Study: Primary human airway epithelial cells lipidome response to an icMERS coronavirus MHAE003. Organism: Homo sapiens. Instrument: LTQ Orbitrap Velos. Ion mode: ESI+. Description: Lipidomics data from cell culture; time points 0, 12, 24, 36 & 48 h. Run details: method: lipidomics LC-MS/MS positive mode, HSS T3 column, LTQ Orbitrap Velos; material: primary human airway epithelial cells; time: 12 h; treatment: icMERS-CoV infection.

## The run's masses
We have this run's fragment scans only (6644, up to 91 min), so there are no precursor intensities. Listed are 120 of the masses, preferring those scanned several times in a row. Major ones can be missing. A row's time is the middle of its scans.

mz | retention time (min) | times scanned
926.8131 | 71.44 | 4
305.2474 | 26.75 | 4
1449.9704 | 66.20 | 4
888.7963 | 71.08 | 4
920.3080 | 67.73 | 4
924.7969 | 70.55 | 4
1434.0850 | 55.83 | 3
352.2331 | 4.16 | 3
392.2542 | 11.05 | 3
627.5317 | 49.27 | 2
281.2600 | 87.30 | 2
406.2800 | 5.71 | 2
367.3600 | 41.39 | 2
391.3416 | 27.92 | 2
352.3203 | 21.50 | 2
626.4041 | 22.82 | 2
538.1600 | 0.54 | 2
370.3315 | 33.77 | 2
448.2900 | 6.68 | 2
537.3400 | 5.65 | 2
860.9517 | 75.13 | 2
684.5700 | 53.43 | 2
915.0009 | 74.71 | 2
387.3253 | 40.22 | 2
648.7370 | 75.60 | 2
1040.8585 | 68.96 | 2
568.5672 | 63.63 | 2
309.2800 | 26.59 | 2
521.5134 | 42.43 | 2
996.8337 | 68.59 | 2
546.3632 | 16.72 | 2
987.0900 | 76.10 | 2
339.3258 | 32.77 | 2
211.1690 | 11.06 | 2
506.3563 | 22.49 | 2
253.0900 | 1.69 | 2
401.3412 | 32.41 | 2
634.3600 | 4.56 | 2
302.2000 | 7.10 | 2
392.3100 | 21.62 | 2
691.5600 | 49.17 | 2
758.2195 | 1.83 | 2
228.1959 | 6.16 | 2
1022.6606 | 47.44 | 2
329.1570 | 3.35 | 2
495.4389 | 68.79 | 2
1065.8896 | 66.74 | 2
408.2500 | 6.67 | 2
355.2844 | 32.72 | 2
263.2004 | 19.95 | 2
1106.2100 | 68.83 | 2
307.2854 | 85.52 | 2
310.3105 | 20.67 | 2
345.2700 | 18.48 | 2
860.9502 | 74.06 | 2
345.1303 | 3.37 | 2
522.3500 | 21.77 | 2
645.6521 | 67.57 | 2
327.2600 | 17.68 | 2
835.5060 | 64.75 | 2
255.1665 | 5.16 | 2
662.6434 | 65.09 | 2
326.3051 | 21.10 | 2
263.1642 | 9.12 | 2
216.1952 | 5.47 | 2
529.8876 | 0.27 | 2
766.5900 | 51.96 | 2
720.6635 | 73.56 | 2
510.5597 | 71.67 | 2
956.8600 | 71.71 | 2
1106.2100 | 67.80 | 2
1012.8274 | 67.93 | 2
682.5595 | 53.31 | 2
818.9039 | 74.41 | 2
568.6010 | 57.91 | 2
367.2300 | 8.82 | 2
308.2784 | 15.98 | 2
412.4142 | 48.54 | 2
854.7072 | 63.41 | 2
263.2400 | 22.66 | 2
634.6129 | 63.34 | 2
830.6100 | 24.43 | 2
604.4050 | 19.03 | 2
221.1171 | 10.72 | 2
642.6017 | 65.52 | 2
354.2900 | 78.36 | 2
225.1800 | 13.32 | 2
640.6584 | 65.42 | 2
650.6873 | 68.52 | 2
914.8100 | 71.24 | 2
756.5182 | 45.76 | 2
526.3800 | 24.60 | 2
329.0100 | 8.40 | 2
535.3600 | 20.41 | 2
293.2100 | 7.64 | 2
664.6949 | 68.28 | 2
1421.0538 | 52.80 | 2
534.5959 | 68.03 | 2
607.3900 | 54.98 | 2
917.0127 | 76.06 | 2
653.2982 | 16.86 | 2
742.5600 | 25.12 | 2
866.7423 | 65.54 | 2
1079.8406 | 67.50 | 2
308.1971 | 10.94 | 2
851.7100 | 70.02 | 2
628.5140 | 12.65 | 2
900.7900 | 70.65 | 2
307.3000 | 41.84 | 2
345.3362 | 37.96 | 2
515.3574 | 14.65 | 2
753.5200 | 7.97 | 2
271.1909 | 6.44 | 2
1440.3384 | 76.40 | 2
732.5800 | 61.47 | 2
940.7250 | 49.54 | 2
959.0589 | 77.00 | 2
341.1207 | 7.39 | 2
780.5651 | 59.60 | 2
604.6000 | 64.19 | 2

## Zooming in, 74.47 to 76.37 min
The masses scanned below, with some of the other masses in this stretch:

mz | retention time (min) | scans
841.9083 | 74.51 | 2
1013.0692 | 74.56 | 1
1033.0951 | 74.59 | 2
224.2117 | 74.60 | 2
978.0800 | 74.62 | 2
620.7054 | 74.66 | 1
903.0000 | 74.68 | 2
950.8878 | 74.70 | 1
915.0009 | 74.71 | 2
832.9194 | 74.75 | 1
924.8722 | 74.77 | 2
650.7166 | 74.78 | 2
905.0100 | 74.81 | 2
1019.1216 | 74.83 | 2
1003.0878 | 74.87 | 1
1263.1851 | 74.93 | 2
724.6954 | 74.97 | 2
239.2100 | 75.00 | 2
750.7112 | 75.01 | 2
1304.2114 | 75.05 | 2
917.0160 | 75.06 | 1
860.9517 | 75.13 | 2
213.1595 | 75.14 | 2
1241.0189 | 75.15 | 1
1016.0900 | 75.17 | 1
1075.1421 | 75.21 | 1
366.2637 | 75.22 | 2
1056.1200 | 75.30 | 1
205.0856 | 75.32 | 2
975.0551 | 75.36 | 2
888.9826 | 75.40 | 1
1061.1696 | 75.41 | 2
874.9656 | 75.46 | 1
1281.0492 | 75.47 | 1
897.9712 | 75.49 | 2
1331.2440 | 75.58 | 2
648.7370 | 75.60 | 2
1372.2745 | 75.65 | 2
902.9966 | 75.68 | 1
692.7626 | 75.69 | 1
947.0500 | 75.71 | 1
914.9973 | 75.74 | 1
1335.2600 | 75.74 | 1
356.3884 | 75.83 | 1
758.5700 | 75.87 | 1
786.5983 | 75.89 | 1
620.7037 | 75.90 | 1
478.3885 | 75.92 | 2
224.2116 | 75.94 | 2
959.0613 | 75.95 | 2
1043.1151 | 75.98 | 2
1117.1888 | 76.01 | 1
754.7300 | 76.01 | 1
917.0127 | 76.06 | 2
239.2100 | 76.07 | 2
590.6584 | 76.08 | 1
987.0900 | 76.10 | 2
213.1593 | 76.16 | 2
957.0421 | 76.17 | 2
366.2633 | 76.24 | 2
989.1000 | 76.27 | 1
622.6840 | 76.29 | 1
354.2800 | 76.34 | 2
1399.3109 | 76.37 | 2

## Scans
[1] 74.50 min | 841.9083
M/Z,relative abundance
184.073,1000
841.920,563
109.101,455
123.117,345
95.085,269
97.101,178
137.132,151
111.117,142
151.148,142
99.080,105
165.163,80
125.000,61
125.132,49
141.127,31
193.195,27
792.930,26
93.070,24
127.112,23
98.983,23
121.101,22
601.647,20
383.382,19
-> By mass alone: 165.163 C12H21+, 151.148 C11H19+, 137.132 C10H17+, 123.117 C9H15+, 111.117 C8H15+, 109.101 C8H13+, 97.101 C7H13+, 95.085 C7H11+.

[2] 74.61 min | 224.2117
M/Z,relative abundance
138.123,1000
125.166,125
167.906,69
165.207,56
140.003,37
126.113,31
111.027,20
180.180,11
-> The ion is C13H26N3+. A better scan would help confirm this. Some main peaks are unassigned, so the spectrum may be mixed.

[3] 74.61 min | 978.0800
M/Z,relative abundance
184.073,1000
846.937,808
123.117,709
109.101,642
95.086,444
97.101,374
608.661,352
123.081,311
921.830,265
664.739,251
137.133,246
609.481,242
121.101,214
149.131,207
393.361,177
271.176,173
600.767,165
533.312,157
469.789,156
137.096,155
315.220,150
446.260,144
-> By mass alone: 137.133 C10H17+, 123.117 C9H15+, 123.081 C8H11O+, 121.101 C9H13+, 109.101 C8H13+, 97.101 C7H13+, 95.086 C7H11+.

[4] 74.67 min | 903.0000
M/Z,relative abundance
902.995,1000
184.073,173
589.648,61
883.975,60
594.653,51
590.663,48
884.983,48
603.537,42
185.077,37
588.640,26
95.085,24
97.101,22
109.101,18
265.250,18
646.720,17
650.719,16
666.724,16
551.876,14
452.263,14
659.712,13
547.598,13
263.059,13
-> By mass alone: 109.101 C8H13+, 97.101 C7H13+, 95.085 C7H11+.

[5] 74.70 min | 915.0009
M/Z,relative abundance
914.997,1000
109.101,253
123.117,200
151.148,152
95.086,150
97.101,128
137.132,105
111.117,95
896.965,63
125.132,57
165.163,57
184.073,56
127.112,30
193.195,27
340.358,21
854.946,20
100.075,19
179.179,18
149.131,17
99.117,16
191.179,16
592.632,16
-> By mass alone: 165.163 C12H21+, 151.148 C11H19+, 137.132 C10H17+, 125.132 C9H17+, 123.117 C9H15+, 111.117 C8H15+, 109.101 C8H13+, 99.117 C7H15+, 97.101 C7H13+, 95.086 C7H11+.

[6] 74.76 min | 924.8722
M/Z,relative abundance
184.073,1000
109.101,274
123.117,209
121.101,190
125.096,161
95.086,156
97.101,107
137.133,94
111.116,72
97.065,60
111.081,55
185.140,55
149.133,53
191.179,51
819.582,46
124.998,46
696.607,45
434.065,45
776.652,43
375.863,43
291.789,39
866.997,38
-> By mass alone: 149.133 C11H17+, 137.133 C10H17+, 123.117 C9H15+, 121.101 C9H13+, 111.116 C8H15+, 111.081 C7H11O+, 109.101 C8H13+, 97.101 C7H13+, 97.065 C6H9O+, 95.086 C7H11+.

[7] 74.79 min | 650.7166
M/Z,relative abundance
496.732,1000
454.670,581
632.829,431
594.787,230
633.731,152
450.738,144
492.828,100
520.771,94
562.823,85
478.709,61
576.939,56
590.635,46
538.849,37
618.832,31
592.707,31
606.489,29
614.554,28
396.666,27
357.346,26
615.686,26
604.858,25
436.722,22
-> Likely inorganic or metal-containing ion. Estimated probability 0.65.

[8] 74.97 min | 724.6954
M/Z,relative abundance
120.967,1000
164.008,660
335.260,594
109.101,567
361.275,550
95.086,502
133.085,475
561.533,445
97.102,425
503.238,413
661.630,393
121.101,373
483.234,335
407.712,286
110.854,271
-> Tentative composition C49H90NO2+. A better scan would help confirm this.

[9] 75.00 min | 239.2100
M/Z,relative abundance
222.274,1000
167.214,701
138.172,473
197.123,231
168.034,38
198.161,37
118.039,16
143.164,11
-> The ion is C14H27N2O+. A better scan would help confirm this. Some main peaks are unassigned, so the spectrum may be mixed.

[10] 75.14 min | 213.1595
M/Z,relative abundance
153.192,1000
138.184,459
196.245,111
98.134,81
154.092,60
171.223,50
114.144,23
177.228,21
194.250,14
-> Tentative composition C11H21N2O2+. A better scan would help confirm this. Some main peaks are unassigned, so the spectrum may be mixed.

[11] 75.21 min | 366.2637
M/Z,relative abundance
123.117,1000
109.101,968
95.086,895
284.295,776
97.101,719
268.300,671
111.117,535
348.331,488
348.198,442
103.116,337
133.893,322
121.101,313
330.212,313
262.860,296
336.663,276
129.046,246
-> Tentative composition C21H36NO4+. Estimated probability 0.80.
Annotated peaks:
m/z 95.086 C7H11+
m/z 97.101 C7H13+
m/z 109.101 C8H13+
m/z 111.117 C8H15+
m/z 121.101 C9H13+
m/z 123.117 C9H15+

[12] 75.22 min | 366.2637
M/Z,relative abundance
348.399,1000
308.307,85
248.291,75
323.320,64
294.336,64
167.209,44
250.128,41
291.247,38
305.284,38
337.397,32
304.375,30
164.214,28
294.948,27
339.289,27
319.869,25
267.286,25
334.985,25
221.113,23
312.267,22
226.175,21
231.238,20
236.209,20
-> Tentative composition C21H36NO4+. A better scan would help confirm this. Some main peaks are unassigned, so the spectrum may be mixed.

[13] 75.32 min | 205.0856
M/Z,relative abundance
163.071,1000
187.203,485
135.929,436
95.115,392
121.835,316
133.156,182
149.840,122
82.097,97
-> Tentative composition C12H13O3+. A better scan would help confirm this. Some main peaks are unassigned, so the spectrum may be mixed.

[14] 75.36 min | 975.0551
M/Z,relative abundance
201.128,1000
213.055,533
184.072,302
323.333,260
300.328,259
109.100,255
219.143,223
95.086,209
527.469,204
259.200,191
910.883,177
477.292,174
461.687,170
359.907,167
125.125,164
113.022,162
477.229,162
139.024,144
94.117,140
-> By mass alone: 109.100 C8H13+, 95.086 C7H11+.

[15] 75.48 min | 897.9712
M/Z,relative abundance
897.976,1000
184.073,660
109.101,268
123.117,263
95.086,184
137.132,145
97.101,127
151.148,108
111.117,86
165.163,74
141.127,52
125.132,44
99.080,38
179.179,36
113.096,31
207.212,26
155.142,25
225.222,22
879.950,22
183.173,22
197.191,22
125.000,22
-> By mass alone: 165.163 C12H21+, 151.148 C11H19+, 137.132 C10H17+, 125.132 C9H17+, 123.117 C9H15+, 111.117 C8H15+, 109.101 C8H13+, 97.101 C7H13+, 95.086 C7H11+.

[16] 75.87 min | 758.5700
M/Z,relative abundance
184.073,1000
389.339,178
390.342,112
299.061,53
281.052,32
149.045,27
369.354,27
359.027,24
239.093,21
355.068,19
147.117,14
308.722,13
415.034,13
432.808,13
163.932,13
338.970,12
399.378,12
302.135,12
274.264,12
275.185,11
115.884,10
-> Level 3: PC 34:2 | C42H80NO8P | [M+H]+.
Annotated peaks:
m/z 184.073 C5H15NO4P+
m/z 389.339 C26H45O2+

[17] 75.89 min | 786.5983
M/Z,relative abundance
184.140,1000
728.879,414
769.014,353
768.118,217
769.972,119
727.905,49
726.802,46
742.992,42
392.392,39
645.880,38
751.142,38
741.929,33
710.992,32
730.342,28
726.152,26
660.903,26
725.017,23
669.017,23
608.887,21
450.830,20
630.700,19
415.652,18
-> Tentative composition C44H85NO8P+. Some main peaks are unassigned, so the spectrum may be mixed.

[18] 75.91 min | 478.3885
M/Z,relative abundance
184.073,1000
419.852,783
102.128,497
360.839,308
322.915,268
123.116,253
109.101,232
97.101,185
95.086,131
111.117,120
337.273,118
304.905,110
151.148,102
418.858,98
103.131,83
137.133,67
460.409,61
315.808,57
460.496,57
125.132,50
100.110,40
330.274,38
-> By mass alone: 151.148 C11H19+, 137.133 C10H17+, 123.116 C9H15+, 111.117 C8H15+, 109.101 C8H13+, 102.128 C6H16N+, 97.101 C7H13+, 95.086 C7H11+.

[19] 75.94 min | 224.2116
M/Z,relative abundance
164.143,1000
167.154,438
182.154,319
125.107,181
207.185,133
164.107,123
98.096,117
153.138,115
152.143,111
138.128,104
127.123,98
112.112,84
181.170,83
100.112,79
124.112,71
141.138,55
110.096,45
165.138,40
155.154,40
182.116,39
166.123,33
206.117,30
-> Likely formula C13H25N3 ([M+H]+, ion C13H26N3+). Estimated probability 0.87.
Annotated peaks:
m/z 98.096 C6H12N+ (C7H14N2 lost)
m/z 100.112 C6H14N+ (C7H12N2 lost)
m/z 110.096 C7H12N+ (C6H14N2 lost)
m/z 112.112 C7H14N+ (C6H12N2 lost)
m/z 124.112 C8H14N+ (C5H12N2 lost)
m/z 125.107 C7H13N2+ (C6H13N lost)
m/z 127.123 C7H15N2+ (C6H11N lost)
m/z 138.128 C9H16N+ (C4H10N2 lost)
m/z 141.138 C8H17N2+ (C5H9N lost)
m/z 152.143 C10H18N+ (C3H8N2 lost)
m/z 153.138 C9H17N2+ (C4H9N lost)
m/z 164.143 C11H18N+ (C2H8N2 lost)
m/z 165.138 C10H17N2+ (C3H9N lost)
m/z 167.154 C10H19N2+ (C3H7N lost)
m/z 181.170 C11H21N2+ (C2H5N lost)
m/z 207.185 C13H23N2+ (NH3 lost)
Chance of each structure for C13H25N3 [M+H]+:
CC(C)C1N2CC3(C)CN1CC(C)(C2)C3N 11%
not listed 89%

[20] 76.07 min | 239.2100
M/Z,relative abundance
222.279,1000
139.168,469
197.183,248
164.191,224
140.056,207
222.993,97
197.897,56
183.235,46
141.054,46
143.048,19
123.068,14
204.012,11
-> The ion is C14H27N2O+. A better scan would help confirm this. Some main peaks are unassigned, so the spectrum may be mixed.

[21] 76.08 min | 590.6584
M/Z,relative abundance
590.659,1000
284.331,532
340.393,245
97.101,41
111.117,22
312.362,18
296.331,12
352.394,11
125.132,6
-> The ion is C41H84N+. Estimated probability 0.94.
Annotated peaks:
m/z 97.101 C7H13+
m/z 111.117 C8H15+
m/z 284.331 C19H42N+
m/z 340.393 C23H50N+
m/z 590.659 C41H84N+ (precursor)
Chance of each structure for C41H84N [M]+:
[(Z)-docos-13-enyl]-heptadecyl-dimethylazanium, CCCCCCCCC=CCCCCCCCCCCCC[N+](C)(C)CCCCCCCCCCCCCCCCC 20%
not listed 80%

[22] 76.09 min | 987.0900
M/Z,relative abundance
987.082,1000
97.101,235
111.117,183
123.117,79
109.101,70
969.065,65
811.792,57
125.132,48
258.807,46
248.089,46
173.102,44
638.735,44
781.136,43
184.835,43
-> By mass alone: 173.102 C6H13N4O2+, 125.132 C9H17+, 123.117 C9H15+, 111.117 C8H15+, 109.101 C8H13+, 97.101 C7H13+.

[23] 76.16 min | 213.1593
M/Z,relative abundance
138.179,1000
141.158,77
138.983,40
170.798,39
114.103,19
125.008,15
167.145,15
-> Tentative composition C11H21N2O2+. Some main peaks are unassigned, so the spectrum may be mixed.

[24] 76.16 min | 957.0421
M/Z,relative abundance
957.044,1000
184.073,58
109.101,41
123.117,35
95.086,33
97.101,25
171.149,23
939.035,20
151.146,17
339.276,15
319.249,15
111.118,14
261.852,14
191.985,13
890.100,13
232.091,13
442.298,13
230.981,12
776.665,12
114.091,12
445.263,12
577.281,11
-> Losses from the precursor: H2O to 939.035. By mass alone: 123.117 C9H15+, 111.118 C8H15+, 109.101 C8H13+, 97.101 C7H13+, 95.086 C7H11+.

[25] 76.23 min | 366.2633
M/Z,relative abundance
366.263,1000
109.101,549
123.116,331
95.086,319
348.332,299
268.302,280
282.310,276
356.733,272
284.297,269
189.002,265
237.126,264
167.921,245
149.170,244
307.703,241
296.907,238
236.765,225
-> Tentative composition C21H36NO4+.

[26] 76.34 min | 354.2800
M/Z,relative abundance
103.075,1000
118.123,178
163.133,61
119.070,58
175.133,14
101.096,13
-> By mass alone: 163.133 C8H19O3+, 119.070 C5H11O3+, 118.123 C6H16NO+.

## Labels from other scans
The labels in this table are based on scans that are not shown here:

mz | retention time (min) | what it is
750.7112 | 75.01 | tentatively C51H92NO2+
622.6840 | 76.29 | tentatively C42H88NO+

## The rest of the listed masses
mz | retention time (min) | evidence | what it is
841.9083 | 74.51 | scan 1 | unknown
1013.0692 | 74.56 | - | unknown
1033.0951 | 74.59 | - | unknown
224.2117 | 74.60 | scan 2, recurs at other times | probably C13H26N3+ (the spectrum may be mixed) (perhaps background, or a peak's tail)
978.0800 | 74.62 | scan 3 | unknown
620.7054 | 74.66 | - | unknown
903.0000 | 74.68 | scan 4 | unknown
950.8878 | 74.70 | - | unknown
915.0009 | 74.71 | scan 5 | unknown
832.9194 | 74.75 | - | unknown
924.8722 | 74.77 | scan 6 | unknown
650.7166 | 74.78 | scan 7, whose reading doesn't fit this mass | unknown
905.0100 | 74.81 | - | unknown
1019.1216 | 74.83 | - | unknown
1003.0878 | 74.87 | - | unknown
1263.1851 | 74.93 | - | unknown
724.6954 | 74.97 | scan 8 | tentatively C49H90NO2+
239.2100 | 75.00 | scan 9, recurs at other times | probably C14H27N2O+ (the spectrum may be mixed) (perhaps background, or a peak's tail)
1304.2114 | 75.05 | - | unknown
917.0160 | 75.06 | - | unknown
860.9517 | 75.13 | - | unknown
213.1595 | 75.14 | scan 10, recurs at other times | tentatively C11H21N2O2+ (the spectrum may be mixed) (perhaps background, or a peak's tail)
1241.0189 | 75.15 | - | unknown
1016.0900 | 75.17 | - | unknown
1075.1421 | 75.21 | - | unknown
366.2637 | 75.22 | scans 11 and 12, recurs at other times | tentatively C21H36NO4+ (perhaps background, or a peak's tail)
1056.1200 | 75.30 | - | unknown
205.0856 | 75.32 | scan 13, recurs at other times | tentatively C12H13O3+ (the spectrum may be mixed) (perhaps background, or a peak's tail)
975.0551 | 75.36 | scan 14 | unknown
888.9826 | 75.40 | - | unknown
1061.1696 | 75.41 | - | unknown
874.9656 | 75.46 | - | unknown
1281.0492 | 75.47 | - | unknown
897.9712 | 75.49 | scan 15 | unknown
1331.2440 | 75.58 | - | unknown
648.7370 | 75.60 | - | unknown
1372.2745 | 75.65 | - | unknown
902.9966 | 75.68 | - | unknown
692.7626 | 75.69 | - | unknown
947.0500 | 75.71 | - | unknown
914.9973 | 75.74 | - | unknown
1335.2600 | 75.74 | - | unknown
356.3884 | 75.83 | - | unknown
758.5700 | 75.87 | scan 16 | PC 34:2, C42H80NO8P [M+H]+
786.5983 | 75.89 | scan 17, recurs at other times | tentatively C44H85NO8P+ (the spectrum may be mixed) (perhaps background, or a peak's tail)
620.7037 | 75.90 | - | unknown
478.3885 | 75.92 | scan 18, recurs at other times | unknown (perhaps background, or a peak's tail)
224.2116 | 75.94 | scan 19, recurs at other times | probably C13H25N3 [M+H]+ (perhaps background, or a peak's tail)
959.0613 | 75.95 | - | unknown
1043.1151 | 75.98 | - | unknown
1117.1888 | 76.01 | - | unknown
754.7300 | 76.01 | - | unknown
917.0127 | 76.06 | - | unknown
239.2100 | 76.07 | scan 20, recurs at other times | probably C14H27N2O+ (the spectrum may be mixed) (perhaps background, or a peak's tail)
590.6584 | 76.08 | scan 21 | C41H84N+
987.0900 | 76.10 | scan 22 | unknown
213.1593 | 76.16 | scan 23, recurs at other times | tentatively C11H21N2O2+ (the spectrum may be mixed) (perhaps background, or a peak's tail)
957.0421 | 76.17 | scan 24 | unknown
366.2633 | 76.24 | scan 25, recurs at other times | tentatively C21H36NO4+ (perhaps background, or a peak's tail)
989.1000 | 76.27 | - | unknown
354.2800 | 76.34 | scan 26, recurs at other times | unknown (perhaps background, or a peak's tail)
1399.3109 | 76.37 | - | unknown